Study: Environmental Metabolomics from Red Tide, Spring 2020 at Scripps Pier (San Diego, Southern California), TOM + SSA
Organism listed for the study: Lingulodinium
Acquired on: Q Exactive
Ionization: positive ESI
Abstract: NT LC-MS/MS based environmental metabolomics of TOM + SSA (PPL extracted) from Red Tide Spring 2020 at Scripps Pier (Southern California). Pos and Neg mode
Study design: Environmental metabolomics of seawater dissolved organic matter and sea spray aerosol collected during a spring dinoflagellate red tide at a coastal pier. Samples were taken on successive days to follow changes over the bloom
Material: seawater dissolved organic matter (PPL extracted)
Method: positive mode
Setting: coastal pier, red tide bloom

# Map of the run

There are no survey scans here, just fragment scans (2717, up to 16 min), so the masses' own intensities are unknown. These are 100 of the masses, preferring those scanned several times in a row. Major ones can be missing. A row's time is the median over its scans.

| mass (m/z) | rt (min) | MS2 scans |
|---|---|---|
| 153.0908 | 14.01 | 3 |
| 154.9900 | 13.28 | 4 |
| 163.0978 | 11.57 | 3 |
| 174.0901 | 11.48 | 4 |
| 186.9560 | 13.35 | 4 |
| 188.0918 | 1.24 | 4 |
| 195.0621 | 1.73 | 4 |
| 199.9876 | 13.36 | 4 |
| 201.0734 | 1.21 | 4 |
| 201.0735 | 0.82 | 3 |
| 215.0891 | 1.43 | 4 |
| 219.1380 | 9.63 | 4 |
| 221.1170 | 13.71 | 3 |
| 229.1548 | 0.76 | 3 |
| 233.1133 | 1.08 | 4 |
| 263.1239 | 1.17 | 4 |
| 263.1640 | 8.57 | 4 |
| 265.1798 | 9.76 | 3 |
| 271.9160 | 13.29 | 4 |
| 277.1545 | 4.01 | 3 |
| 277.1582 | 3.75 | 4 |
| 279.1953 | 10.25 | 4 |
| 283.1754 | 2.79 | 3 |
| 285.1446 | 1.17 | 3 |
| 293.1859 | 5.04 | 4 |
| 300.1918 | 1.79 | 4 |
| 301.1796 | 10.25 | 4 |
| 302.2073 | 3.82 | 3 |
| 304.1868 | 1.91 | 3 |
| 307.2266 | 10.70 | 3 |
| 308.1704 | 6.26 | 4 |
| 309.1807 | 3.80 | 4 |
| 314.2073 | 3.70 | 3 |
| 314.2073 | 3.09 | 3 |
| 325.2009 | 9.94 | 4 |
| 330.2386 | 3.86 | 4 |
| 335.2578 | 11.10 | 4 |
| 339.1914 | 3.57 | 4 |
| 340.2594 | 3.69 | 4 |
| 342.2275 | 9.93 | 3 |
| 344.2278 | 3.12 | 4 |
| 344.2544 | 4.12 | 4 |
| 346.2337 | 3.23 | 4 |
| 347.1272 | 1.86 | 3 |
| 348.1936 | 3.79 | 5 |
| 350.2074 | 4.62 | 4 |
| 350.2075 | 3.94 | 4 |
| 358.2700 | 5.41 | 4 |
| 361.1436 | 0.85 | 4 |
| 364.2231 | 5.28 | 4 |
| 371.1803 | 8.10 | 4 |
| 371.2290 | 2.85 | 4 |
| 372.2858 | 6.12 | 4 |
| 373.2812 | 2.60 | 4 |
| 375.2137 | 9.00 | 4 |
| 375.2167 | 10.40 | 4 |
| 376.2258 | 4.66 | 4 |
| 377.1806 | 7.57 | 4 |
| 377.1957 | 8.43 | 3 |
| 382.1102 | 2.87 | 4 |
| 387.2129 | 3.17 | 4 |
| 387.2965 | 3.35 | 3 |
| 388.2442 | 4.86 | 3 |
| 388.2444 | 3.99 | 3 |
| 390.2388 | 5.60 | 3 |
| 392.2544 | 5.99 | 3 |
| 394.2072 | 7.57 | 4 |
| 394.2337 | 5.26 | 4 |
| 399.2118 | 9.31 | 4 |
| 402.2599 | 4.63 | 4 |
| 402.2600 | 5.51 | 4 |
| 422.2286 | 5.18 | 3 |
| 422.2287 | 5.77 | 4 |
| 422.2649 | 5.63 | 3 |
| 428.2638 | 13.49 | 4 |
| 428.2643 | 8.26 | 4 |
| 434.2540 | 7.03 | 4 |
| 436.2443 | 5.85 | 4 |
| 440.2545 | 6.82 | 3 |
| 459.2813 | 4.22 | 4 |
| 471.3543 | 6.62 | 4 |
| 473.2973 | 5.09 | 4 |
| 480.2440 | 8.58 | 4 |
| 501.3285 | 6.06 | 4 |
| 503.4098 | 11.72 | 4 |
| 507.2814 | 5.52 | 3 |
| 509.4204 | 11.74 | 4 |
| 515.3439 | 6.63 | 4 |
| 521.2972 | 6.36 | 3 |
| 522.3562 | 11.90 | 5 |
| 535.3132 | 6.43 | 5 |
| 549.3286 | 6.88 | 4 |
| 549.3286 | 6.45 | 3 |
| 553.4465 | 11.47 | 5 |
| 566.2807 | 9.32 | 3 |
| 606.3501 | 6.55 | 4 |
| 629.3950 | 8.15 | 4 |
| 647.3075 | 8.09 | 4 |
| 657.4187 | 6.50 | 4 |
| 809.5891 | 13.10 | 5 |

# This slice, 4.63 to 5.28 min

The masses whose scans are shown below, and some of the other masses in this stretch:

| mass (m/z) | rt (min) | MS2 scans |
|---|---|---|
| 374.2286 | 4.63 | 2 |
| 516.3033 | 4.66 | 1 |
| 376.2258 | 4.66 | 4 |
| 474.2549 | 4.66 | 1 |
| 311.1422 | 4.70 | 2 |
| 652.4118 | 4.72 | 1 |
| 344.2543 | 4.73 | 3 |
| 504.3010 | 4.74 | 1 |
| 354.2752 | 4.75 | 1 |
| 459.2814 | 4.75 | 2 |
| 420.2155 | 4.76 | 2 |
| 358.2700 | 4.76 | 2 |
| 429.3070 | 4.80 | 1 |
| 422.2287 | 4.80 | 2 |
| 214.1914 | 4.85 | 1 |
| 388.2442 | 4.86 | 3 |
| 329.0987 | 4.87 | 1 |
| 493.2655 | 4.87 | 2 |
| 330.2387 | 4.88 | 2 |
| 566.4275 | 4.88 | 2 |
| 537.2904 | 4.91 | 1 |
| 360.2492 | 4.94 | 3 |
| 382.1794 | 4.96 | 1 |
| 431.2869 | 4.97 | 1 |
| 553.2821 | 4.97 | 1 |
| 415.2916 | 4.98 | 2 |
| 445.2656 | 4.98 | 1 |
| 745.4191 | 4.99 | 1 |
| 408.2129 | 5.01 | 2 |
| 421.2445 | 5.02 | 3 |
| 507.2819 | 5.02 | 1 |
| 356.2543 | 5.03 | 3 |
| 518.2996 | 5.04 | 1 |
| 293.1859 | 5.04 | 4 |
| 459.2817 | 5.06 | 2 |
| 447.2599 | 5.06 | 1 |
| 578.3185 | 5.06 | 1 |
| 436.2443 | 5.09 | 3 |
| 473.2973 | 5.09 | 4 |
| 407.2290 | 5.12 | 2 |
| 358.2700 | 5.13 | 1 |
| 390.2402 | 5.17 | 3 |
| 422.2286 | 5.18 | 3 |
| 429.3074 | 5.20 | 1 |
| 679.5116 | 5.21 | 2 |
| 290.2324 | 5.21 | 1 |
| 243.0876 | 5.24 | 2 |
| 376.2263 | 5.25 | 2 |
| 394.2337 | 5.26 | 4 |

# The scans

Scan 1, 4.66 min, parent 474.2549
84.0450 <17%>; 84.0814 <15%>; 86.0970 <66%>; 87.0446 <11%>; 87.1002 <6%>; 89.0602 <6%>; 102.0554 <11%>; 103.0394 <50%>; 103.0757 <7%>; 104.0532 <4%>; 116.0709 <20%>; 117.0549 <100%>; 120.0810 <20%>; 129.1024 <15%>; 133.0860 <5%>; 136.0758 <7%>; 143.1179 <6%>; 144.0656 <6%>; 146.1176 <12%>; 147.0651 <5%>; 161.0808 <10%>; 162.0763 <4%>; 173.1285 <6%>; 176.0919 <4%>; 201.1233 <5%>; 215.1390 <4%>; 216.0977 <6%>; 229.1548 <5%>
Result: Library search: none. No formula scored well. By mass alone: 173.1285 C8H17N2O2+, 161.0808 C7H13O4+, 147.0651 C6H11O4+, 146.1176 C7H16NO2+, 144.0656 C6H10NO3+, 143.1179 C7H15N2O+, 136.0758 C8H10NO+, 133.0860 C6H13O3+, 129.1024 C6H13N2O+, 117.0549 C5H9O3+, 116.0709 C5H10NO2+, 103.0757 C5H11O2+, 103.0394 C4H7O3+, 102.0554 C4H8NO2+, 89.0602 C4H9O2+, 87.0446 C4H7O2+, 86.0970 C5H12N+, 84.0814 C5H10N+, 84.0450 C4H6NO+.

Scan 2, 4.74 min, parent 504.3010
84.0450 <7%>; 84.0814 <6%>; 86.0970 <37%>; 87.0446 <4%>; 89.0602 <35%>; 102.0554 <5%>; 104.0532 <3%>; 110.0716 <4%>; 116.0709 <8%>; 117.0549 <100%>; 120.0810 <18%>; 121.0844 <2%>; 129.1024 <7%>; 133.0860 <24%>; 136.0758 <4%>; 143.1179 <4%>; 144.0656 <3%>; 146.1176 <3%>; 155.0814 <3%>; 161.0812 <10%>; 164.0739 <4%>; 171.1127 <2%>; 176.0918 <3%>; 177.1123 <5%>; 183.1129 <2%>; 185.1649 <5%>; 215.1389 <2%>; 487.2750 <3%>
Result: The ion is C21H46NO12+. Class: Carboxylic acids and derivatives.
Assigned peaks: m/z 177.1123 C8H17O4+ | m/z 161.0812 C7H13O4+ | m/z 133.0860 C6H13O3+ | m/z 117.0549 C5H9O3+ | m/z 89.0602 C4H9O2+ | m/z 87.0446 C4H7O2+

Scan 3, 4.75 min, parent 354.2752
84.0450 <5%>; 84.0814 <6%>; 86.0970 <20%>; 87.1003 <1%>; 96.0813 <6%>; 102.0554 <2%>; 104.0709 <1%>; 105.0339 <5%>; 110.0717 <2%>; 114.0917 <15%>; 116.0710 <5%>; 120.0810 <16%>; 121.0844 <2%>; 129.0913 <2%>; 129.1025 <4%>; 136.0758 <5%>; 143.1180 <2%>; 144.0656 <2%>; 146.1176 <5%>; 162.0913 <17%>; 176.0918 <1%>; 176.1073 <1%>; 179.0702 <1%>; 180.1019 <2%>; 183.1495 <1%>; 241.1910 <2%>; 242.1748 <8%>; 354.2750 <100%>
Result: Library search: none. Formula candidates: C19H36N3O3+, score 0.64. Top candidate: [M+H]+ of C19H35N3O3. Assuming C19H36N3O3+: assigned product ions: 242.1748 C13H24NO3+, 241.1910 C13H25N2O2+, 183.1495 C10H19N2O+, 180.1019 C10H14NO2+, 179.0702 C10H11O3+, 176.1073 C11H14NO+, 162.0913 C10H12NO+, 146.1176 C7H16NO2+, 144.0656 C6H10NO3+, 143.1180 C7H15N2O+, 136.0758 C8H10NO+, 129.1025 C6H13N2O+, 129.0913 C7H13O2+, 116.0710 C5H10NO2+, 114.0917 C6H12NO+, 110.0717 C5H8N3+, 105.0339 C7H5O+, 104.0709 C4H10NO2+, 102.0554 C4H8NO2+, 96.0813 C6H10N+, 86.0970 C5H12N+, 84.0814 C5H10N+, 84.0450 C4H6NO+.

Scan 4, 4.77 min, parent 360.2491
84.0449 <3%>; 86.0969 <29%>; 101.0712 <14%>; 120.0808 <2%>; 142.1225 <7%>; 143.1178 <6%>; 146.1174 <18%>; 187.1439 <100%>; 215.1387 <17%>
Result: Ion C17H34N3O5+, likely [M+H]+ of C17H33N3O5; structure open.
Assigned peaks: m/z 215.1387 C10H19N2O3+ | m/z 187.1439 C9H19N2O2+ | m/z 146.1174 C7H16NO2+ | m/z 143.1178 C7H15N2O+ | m/z 142.1225 C8H16NO+ | m/z 101.0712 C4H9N2O+ | m/z 86.0969 C5H12N+

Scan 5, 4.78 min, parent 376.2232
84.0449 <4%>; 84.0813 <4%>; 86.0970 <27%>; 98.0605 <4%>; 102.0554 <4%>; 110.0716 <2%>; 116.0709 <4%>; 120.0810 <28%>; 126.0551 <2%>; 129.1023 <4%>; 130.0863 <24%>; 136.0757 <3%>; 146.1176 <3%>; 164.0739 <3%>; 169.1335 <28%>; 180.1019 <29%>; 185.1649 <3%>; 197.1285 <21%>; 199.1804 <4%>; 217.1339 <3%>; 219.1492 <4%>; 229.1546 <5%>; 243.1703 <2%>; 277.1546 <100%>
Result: Ion C20H30N3O4+, likely [M+H]+ of C20H29N3O4; structure open.
Assigned peaks: m/z 277.1546 C15H21N2O3+ loss of C5H9NO | m/z 229.1546 C11H21N2O3+ | m/z 197.1285 C10H17N2O2+ | m/z 180.1019 C10H14NO2+ | m/z 169.1335 C9H17N2O+ | m/z 130.0863 C6H12NO2+ | m/z 129.1023 C6H13N2O+ | m/z 98.0605 C5H8NO+ | m/z 86.0970 C5H12N+
Possible structures for C20H29N3O4 [M+H]+ (probability): COC(=O)C(Cc1ccccc1)NC(=O)C(NC(=O)C1CCCN1)C(C)C (in silico), p=0.08 | COC(=O)C(Cc1ccccc1)NC(=O)C1CCCN1C(=O)C(N)C(C)C (in silico), p=0.04 | other, p=0.88

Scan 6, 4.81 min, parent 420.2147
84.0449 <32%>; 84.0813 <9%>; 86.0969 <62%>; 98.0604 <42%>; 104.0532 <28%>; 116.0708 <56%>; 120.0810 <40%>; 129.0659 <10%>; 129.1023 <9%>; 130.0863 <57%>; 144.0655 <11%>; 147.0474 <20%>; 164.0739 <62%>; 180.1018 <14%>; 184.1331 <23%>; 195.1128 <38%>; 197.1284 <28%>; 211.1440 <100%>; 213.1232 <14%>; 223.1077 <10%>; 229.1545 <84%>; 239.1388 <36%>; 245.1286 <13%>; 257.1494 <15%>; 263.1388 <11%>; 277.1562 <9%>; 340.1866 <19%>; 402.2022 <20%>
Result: Ion C18H34N3O6S+, likely [M+H]+ of C18H33N3O6S; structure open.
Assigned peaks: m/z 340.1866 C16H26N3O5+ | m/z 257.1494 C12H21N2O4+ | m/z 239.1388 C12H19N2O3+ | m/z 229.1545 C11H21N2O3+ | m/z 223.1077 C11H15N2O3+ | m/z 213.1232 C10H17N2O3+ | m/z 211.1440 C11H19N2O2+ | m/z 197.1284 C10H17N2O2+ | m/z 195.1128 C10H15N2O2+ | m/z 184.1331 C10H18NO2+ | m/z 180.1018 C10H14NO2+ | m/z 164.0739 C6H14NO2S+ | m/z 147.0474 C6H11O2S+ | m/z 144.0655 C6H10NO3+ | m/z 130.0863 C6H12NO2+ | m/z 129.1023 C6H13N2O+ | m/z 129.0659 C5H9N2O2+ | m/z 116.0708 C5H10NO2+ | m/z 104.0532 C4H10NS+ | m/z 98.0604 C5H8NO+ | m/z 86.0969 C5H12N+ | m/z 84.0813 C5H10N+ | m/z 84.0449 C4H6NO+

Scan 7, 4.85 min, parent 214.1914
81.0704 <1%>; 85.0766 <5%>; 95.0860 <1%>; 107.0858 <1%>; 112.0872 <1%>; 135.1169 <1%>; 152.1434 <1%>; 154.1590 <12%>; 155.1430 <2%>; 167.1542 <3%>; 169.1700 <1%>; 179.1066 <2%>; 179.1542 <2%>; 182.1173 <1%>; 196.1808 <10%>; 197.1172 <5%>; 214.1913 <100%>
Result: Ion C11H24N3O+, likely [M+H]+ of C11H23N3O; structure open.
Assigned peaks: m/z 214.1913 precursor | m/z 196.1808 C11H22N3+ loss of H2O | m/z 179.1542 C11H19N2+ loss of H2O + NH3 | m/z 169.1700 C10H21N2+ loss of CH3NO | m/z 167.1542 C10H19N2+ loss of CH5NO | m/z 155.1430 C10H19O+ loss of CH5N3 | m/z 154.1590 C10H20N+ loss of CH4N2O | m/z 152.1434 C10H18N+ loss of CH6N2O | m/z 135.1169 C10H15+ | m/z 112.0872 C5H10N3+ | m/z 107.0858 C8H11+ | m/z 95.0860 C7H11+ | m/z 85.0766 C4H9N2+ | m/z 81.0704 C6H9+

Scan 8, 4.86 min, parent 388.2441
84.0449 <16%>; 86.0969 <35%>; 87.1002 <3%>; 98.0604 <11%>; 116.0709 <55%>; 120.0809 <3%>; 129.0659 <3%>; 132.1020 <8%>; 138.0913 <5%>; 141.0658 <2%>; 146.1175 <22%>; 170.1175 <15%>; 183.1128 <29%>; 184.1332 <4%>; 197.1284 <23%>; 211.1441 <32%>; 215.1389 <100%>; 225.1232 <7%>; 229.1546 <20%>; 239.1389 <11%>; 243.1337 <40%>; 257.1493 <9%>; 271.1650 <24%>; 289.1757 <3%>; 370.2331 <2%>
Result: Ion C18H34N3O6+, likely [M+H]+ of C18H33N3O6; structure open.
Assigned peaks: m/z 271.1650 C13H23N2O4+ | m/z 257.1493 C12H21N2O4+ | m/z 243.1337 C11H19N2O4+ | m/z 239.1389 C12H19N2O3+ | m/z 229.1546 C11H21N2O3+ | m/z 225.1232 C11H17N2O3+ | m/z 215.1389 C10H19N2O3+ | m/z 211.1441 C11H19N2O2+ | m/z 197.1284 C10H17N2O2+ | m/z 184.1332 C10H18NO2+ | m/z 183.1128 C9H15N2O2+ | m/z 170.1175 C9H16NO2+ | m/z 146.1175 C7H16NO2+ | m/z 138.0913 C8H12NO+ | m/z 132.1020 C6H14NO2+ | m/z 116.0709 C5H10NO2+ | m/z 98.0604 C5H8NO+ | m/z 86.0969 C5H12N+ | m/z 84.0449 C4H6NO+

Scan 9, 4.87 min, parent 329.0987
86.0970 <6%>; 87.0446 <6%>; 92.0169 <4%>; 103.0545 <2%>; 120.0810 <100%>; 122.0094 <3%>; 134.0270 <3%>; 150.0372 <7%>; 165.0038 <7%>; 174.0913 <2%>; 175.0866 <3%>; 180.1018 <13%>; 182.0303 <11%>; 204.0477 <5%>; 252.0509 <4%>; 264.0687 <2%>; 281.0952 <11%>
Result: Ion C14H21N2O3S2+, likely [M+H]+ of C14H20N2O3S2; structure open.
Assigned peaks: m/z 281.0952 C13H17N2O3S+ loss of CH4S | m/z 252.0509 C12H14NOS2+ loss of C2H7NO2 | m/z 204.0477 C11H10NOS+ | m/z 182.0303 C5H12NO2S2+ | m/z 180.1018 C10H14NO2+ | m/z 165.0038 C5H9O2S2+ | m/z 150.0372 C8H8NS+ | m/z 87.0446 C4H7O2+ | m/z 86.0970 C5H12N+
Possible structures for C14H20N2O3S2 [M+H]+ (probability): COC(=O)C(Cc1ccccc1)NC(=O)C(N)CSSC (in silico), p=0.16 | other, p=0.84

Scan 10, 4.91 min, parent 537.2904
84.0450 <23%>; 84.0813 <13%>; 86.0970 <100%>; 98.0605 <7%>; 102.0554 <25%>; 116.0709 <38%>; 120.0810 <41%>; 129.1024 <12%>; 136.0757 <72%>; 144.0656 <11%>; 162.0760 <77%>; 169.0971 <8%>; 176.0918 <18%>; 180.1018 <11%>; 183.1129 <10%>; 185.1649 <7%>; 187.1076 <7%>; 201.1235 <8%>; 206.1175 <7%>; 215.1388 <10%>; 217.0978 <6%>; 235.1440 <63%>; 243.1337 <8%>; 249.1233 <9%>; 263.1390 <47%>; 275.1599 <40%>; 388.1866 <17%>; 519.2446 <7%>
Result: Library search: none. No formula scored well. By mass alone: 169.0971 C8H13N2O2+, 162.0760 C6H12NO4+, 144.0656 C6H10NO3+, 136.0757 C8H10NO+, 129.1024 C6H13N2O+, 116.0709 C5H10NO2+, 102.0554 C4H8NO2+, 98.0605 C5H8NO+, 86.0970 C5H12N+, 84.0813 C5H10N+, 84.0450 C4H6NO+.

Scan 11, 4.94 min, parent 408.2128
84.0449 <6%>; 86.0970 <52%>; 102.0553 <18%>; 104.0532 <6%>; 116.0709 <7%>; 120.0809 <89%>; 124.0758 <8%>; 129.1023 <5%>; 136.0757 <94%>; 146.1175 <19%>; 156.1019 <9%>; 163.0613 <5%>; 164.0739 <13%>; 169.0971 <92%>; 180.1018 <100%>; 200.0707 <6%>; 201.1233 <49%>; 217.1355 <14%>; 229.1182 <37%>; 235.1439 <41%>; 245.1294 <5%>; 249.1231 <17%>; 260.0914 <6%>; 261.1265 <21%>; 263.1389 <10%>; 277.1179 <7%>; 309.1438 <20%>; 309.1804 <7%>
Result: Ion C20H30N3O6+, likely [M+H]+ of C20H29N3O6; structure open.
Assigned peaks: m/z 309.1804 C16H25N2O4+ loss of C4H5NO2 | m/z 309.1438 C15H21N2O5+ loss of C5H9NO | m/z 277.1179 C14H17N2O4+ | m/z 263.1389 C14H19N2O3+ | m/z 261.1265 C17H15N3+• | m/z 260.0914 C14H14NO4+ | m/z 249.1231 C13H17N2O3+ | m/z 245.1294 C14H17N2O2+ | m/z 235.1439 C13H19N2O2+ | m/z 229.1182 C10H17N2O4+ | m/z 201.1233 C9H17N2O3+ | m/z 200.0707 C12H10NO2+ | m/z 180.1018 C10H14NO2+ | m/z 169.0971 C8H13N2O2+ | m/z 156.1019 C8H14NO2+ | m/z 146.1175 C7H16NO2+ | m/z 136.0757 C8H10NO+ | m/z 129.1023 C6H13N2O+ | m/z 124.0758 C7H10NO+ | m/z 116.0709 C5H10NO2+ | m/z 102.0553 C4H8NO2+ | m/z 86.0970 C5H12N+ | m/z 84.0449 C4H6NO+

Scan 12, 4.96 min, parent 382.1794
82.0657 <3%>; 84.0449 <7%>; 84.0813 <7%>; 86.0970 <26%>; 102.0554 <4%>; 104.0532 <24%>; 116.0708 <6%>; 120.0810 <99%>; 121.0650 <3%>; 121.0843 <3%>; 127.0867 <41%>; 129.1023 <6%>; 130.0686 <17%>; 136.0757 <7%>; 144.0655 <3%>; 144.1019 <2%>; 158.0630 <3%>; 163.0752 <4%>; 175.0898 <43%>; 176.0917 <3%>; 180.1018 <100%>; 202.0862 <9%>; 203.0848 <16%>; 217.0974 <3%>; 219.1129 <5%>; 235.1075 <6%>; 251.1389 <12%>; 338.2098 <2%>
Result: Ion C18H28N3O4S+, likely [M+H]+ of C18H27N3O4S; structure open.
Assigned peaks: m/z 251.1389 C13H19N2O3+ | m/z 235.1075 C12H15N2O3+ | m/z 219.1129 C12H15N2O2+ | m/z 202.0862 C12H12NO2+ | m/z 180.1018 C10H14NO2+ | m/z 175.0898 C7H15N2OS+ | m/z 136.0757 C8H10NO+ | m/z 130.0686 C6H12NS+ | m/z 129.1023 C6H13N2O+ | m/z 127.0867 C6H11N2O+ | m/z 116.0708 C5H10NO2+ | m/z 104.0532 C4H10NS+ | m/z 102.0554 C4H8NO2+ | m/z 86.0970 C5H12N+ | m/z 84.0813 C5H10N+ | m/z 84.0449 C4H6NO+
Possible structures for C18H27N3O4S [M+H]+ (probability): COC(=O)C(Cc1ccccc1)NC(=O)C(CCSC)NC(=O)C(C)N (in silico), p=0.12 | other, p=0.88

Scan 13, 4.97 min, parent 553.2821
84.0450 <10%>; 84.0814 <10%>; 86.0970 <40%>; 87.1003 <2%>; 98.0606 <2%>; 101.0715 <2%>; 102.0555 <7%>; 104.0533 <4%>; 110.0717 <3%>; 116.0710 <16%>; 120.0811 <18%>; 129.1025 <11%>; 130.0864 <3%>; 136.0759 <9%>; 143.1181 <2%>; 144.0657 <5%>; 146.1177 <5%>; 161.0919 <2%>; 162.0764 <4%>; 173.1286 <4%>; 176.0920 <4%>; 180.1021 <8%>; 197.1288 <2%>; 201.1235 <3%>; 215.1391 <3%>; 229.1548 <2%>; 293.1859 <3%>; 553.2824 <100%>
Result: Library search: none. No formula scored well. By mass alone: 173.1286 C8H17N2O2+, 162.0764 C6H12NO4+, 161.0919 C6H13N2O3+, 146.1177 C7H16NO2+, 144.0657 C6H10NO3+, 143.1181 C7H15N2O+, 136.0759 C8H10NO+, 130.0864 C6H12NO2+, 129.1025 C6H13N2O+, 116.0710 C5H10NO2+, 110.0717 C5H8N3+, 102.0555 C4H8NO2+, 101.0715 C4H9N2O+, 98.0606 C5H8NO+, 86.0970 C5H12N+, 84.0814 C5H10N+, 84.0450 C4H6NO+.

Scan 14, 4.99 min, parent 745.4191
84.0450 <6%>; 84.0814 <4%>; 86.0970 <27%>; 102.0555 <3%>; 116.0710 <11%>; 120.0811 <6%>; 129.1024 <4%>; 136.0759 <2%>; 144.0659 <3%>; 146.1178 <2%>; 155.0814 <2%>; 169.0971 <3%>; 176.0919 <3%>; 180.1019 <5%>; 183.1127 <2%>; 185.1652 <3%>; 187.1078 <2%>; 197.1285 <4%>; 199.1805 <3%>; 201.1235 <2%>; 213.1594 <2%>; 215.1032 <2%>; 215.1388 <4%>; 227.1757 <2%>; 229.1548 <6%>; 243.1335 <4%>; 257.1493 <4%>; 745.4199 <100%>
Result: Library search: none. No formula scored well. By mass alone: 169.0971 C8H13N2O2+, 155.0814 C7H11N2O2+, 146.1178 C7H16NO2+, 144.0659 C6H10NO3+, 136.0759 C8H10NO+, 129.1024 C6H13N2O+, 116.0710 C5H10NO2+, 102.0555 C4H8NO2+, 86.0970 C5H12N+, 84.0814 C5H10N+, 84.0450 C4H6NO+.

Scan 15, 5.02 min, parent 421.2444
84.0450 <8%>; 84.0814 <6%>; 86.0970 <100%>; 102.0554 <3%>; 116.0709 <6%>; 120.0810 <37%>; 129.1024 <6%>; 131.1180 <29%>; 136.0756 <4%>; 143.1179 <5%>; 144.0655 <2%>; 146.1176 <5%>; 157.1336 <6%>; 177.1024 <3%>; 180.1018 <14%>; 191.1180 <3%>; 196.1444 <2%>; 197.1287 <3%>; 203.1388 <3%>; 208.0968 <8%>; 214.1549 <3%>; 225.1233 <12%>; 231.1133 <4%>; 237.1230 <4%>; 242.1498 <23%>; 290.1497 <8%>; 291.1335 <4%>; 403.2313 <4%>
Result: Ion C21H33N4O5+, likely [M+H]+ of C21H32N4O5; structure open.
Assigned peaks: m/z 290.1497 C15H20N3O3+ | m/z 242.1498 C11H20N3O3+ | m/z 237.1230 C12H17N2O3+ | m/z 231.1133 C13H15N2O2+ | m/z 225.1233 C11H17N2O3+ | m/z 208.0968 C11H14NO3+ | m/z 180.1018 C10H14NO2+ | m/z 157.1336 C8H17N2O+ | m/z 146.1176 C7H16NO2+ | m/z 143.1179 C7H15N2O+ | m/z 136.0756 C8H10NO+ | m/z 131.1180 C6H15N2O+ | m/z 129.1024 C6H13N2O+ | m/z 116.0709 C5H10NO2+ | m/z 86.0970 C5H12N+ | m/z 84.0814 C5H10N+ | m/z 84.0450 C4H6NO+

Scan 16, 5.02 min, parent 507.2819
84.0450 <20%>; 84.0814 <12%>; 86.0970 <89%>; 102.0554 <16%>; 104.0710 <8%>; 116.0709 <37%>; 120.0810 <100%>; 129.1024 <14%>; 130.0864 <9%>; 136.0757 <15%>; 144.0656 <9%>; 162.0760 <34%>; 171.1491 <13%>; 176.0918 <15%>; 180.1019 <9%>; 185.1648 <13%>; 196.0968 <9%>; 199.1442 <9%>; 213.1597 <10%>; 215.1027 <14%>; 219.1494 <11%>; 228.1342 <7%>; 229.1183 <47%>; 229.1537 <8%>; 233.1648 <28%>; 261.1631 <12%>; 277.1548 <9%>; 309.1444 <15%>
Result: Best ion formula, uncertain: C25H39N4O7+.
Assigned peaks: m/z 309.1444 C15H21N2O5+ | m/z 277.1548 C15H21N2O3+ | m/z 261.1631 C20H21+ | m/z 233.1648 C14H21N2O+ | m/z 229.1183 C10H17N2O4+ | m/z 228.1342 C10H18N3O3+ | m/z 219.1494 C13H19N2O+ | m/z 215.1027 C9H15N2O4+ | m/z 213.1597 C11H21N2O2+ | m/z 199.1442 C10H19N2O2+ | m/z 196.0968 C10H14NO3+ | m/z 185.1648 C10H21N2O+ | m/z 180.1019 C10H14NO2+ | m/z 176.0918 C7H14NO4+ | m/z 171.1491 C9H19N2O+ | m/z 162.0760 C6H12NO4+ | m/z 144.0656 C6H10NO3+ | m/z 136.0757 C8H10NO+ | m/z 130.0864 C6H12NO2+ | m/z 129.1024 C6H13N2O+ | m/z 116.0709 C5H10NO2+ | m/z 104.0710 C4H10NO2+ | m/z 102.0554 C4H8NO2+ | m/z 86.0970 C5H12N+ | m/z 84.0814 C5H10N+ | m/z 84.0450 C4H6NO+

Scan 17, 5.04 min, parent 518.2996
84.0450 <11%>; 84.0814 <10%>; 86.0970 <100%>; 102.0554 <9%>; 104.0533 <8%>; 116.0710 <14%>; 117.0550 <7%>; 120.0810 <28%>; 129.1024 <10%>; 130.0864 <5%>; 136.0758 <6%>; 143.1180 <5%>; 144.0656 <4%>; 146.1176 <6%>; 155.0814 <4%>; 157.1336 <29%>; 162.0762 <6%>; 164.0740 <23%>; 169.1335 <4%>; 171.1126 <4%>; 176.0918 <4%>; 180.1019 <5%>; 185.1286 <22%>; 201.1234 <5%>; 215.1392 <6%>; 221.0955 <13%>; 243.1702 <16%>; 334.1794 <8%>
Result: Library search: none. No formula scored well. By mass alone: 162.0762 C6H12NO4+, 157.1336 C8H17N2O+, 146.1176 C7H16NO2+, 136.0758 C8H10NO+, 130.0864 C6H12NO2+, 129.1024 C6H13N2O+, 117.0550 C5H9O3+, 116.0710 C5H10NO2+, 102.0554 C4H8NO2+, 86.0970 C5H12N+, 84.0814 C5H10N+, 84.0450 C4H6NO+.

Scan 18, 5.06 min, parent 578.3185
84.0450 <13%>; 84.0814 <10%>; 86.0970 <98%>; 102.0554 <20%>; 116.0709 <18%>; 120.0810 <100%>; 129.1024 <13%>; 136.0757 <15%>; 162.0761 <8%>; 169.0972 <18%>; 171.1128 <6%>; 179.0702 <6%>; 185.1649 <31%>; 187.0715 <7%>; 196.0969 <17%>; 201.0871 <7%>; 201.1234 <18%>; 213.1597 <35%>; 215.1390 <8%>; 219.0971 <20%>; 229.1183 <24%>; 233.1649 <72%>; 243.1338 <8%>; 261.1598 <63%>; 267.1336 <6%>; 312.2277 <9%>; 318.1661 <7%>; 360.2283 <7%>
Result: Ion C28H44N5O8+, likely [M+H]+ of C28H43N5O8; structure open. A better scan would help confirm this.
Assigned peaks: m/z 360.2283 C20H30N3O3+ | m/z 318.1661 C13H24N3O6+ | m/z 312.2277 C16H30N3O3+ | m/z 267.1336 C13H19N2O4+ | m/z 261.1598 C15H21N2O2+ | m/z 243.1338 C11H19N2O4+ | m/z 233.1649 C14H21N2O+ | m/z 229.1183 C10H17N2O4+ | m/z 219.0971 C8H15N2O5+ | m/z 215.1390 C10H19N2O3+ | m/z 213.1597 C11H21N2O2+ | m/z 201.1234 C9H17N2O3+ | m/z 201.0871 C8H13N2O4+ | m/z 196.0969 C10H14NO3+ | m/z 187.0715 C7H11N2O4+ | m/z 185.1649 C10H21N2O+ | m/z 179.0702 C10H11O3+ | m/z 171.1128 C8H15N2O2+ | m/z 169.0972 C8H13N2O2+ | m/z 162.0761 C6H12NO4+ | m/z 136.0757 C8H10NO+ | m/z 129.1024 C6H13N2O+ | m/z 116.0709 C5H10NO2+ | m/z 102.0554 C4H8NO2+ | m/z 86.0970 C5H12N+ | m/z 84.0814 C5H10N+ | m/z 84.0450 C4H6NO+

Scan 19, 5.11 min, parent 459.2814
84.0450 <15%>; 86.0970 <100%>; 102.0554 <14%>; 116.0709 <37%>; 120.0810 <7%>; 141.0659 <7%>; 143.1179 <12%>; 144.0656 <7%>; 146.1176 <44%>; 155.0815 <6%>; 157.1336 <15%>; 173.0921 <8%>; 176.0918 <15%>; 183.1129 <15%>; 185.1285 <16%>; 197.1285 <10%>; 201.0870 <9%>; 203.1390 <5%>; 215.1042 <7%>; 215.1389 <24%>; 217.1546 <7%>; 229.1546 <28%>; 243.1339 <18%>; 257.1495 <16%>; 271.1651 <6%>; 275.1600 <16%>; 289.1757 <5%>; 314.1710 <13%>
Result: Best ion formula, uncertain: C21H39N4O7+.
Assigned peaks: m/z 314.1710 C14H24N3O5+ | m/z 289.1757 C13H25N2O5+ | m/z 275.1600 C12H23N2O5+ | m/z 271.1651 C13H23N2O4+ | m/z 257.1495 C12H21N2O4+ | m/z 243.1339 C11H19N2O4+ | m/z 229.1546 C11H21N2O3+ | m/z 217.1546 C10H21N2O3+ | m/z 215.1389 C10H19N2O3+ | m/z 203.1390 C9H19N2O3+ | m/z 201.0870 C8H13N2O4+ | m/z 197.1285 C10H17N2O2+ | m/z 185.1285 C9H17N2O2+ | m/z 183.1129 C9H15N2O2+ | m/z 176.0918 C7H14NO4+ | m/z 173.0921 C7H13N2O3+ | m/z 157.1336 C8H17N2O+ | m/z 155.0815 C7H11N2O2+ | m/z 146.1176 C7H16NO2+ | m/z 144.0656 C6H10NO3+ | m/z 143.1179 C7H15N2O+ | m/z 141.0659 C6H9N2O2+ | m/z 116.0709 C5H10NO2+ | m/z 102.0554 C4H8NO2+ | m/z 86.0970 C5H12N+ | m/z 84.0450 C4H6NO+

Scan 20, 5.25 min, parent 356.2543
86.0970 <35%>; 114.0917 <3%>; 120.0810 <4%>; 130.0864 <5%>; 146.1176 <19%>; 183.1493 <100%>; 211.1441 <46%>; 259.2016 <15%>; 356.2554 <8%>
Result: Ion C18H34N3O4+, likely [M+H]+ of C18H33N3O4; structure open. A better scan would help confirm this.
Assigned peaks: m/z 356.2554 precursor | m/z 259.2016 C13H27N2O3+ loss of C5H7NO | m/z 211.1441 C11H19N2O2+ | m/z 183.1493 C10H19N2O+ | m/z 146.1176 C7H16NO2+ | m/z 130.0864 C6H12NO2+ | m/z 86.0970 C5H12N+

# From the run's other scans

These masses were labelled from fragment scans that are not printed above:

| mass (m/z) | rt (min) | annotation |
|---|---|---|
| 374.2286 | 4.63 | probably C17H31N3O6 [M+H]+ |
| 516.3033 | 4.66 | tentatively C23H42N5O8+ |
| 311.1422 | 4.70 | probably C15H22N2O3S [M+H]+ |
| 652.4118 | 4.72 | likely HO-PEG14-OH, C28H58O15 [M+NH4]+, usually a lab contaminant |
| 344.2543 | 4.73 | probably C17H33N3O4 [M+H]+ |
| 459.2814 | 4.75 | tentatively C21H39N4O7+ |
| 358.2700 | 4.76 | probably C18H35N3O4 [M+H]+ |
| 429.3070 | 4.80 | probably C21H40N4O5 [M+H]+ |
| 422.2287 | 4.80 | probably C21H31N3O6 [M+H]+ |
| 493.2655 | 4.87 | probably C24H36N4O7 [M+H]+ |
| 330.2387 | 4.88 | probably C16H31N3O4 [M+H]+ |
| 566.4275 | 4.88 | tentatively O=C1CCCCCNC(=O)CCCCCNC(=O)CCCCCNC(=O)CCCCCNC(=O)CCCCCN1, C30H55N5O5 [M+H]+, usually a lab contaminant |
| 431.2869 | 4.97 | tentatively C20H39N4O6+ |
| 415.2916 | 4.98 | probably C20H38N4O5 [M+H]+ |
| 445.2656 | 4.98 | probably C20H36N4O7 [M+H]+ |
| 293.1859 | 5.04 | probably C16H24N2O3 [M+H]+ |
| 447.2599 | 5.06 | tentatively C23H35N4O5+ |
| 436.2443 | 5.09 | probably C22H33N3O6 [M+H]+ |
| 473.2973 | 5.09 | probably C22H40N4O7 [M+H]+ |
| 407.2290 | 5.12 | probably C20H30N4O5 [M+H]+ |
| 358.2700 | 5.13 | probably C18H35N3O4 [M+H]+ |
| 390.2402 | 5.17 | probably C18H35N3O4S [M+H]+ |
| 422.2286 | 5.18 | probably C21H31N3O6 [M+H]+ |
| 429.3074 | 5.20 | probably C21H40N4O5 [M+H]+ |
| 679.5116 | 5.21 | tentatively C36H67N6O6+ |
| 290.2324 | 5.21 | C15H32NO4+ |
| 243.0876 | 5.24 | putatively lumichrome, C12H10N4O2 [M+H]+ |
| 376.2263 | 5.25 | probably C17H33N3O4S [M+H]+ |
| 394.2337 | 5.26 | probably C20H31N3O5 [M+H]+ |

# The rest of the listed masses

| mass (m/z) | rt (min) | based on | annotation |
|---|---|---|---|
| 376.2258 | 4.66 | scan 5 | probably C20H29N3O4 [M+H]+ |
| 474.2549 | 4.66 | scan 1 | no label |
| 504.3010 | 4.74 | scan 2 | C21H46NO12+, in a PEG-type series, so probably a contaminant |
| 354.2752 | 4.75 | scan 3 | no label |
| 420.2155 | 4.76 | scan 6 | probably C18H33N3O6S [M+H]+ |
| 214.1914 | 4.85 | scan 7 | probably C11H23N3O [M+H]+ |
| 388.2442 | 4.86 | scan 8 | probably C18H33N3O6 [M+H]+ |
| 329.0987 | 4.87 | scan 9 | probably C14H20N2O3S2 [M+H]+ |
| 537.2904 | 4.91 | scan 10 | no label |
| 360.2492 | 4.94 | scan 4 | probably C17H33N3O5 [M+H]+ |
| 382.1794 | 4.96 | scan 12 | probably C18H27N3O4S [M+H]+ |
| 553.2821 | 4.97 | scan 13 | no label |
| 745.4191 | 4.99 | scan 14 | no label |
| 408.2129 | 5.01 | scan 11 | probably C20H29N3O6 [M+H]+ |
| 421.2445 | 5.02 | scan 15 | probably C21H32N4O5 [M+H]+ |
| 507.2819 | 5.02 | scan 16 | tentatively C25H39N4O7+ |
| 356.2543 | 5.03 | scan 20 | probably C18H33N3O4 [M+H]+ |
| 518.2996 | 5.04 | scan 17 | no label |
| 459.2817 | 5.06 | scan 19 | tentatively C21H39N4O7+ |
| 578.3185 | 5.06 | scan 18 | probably C28H43N5O8 [M+H]+ |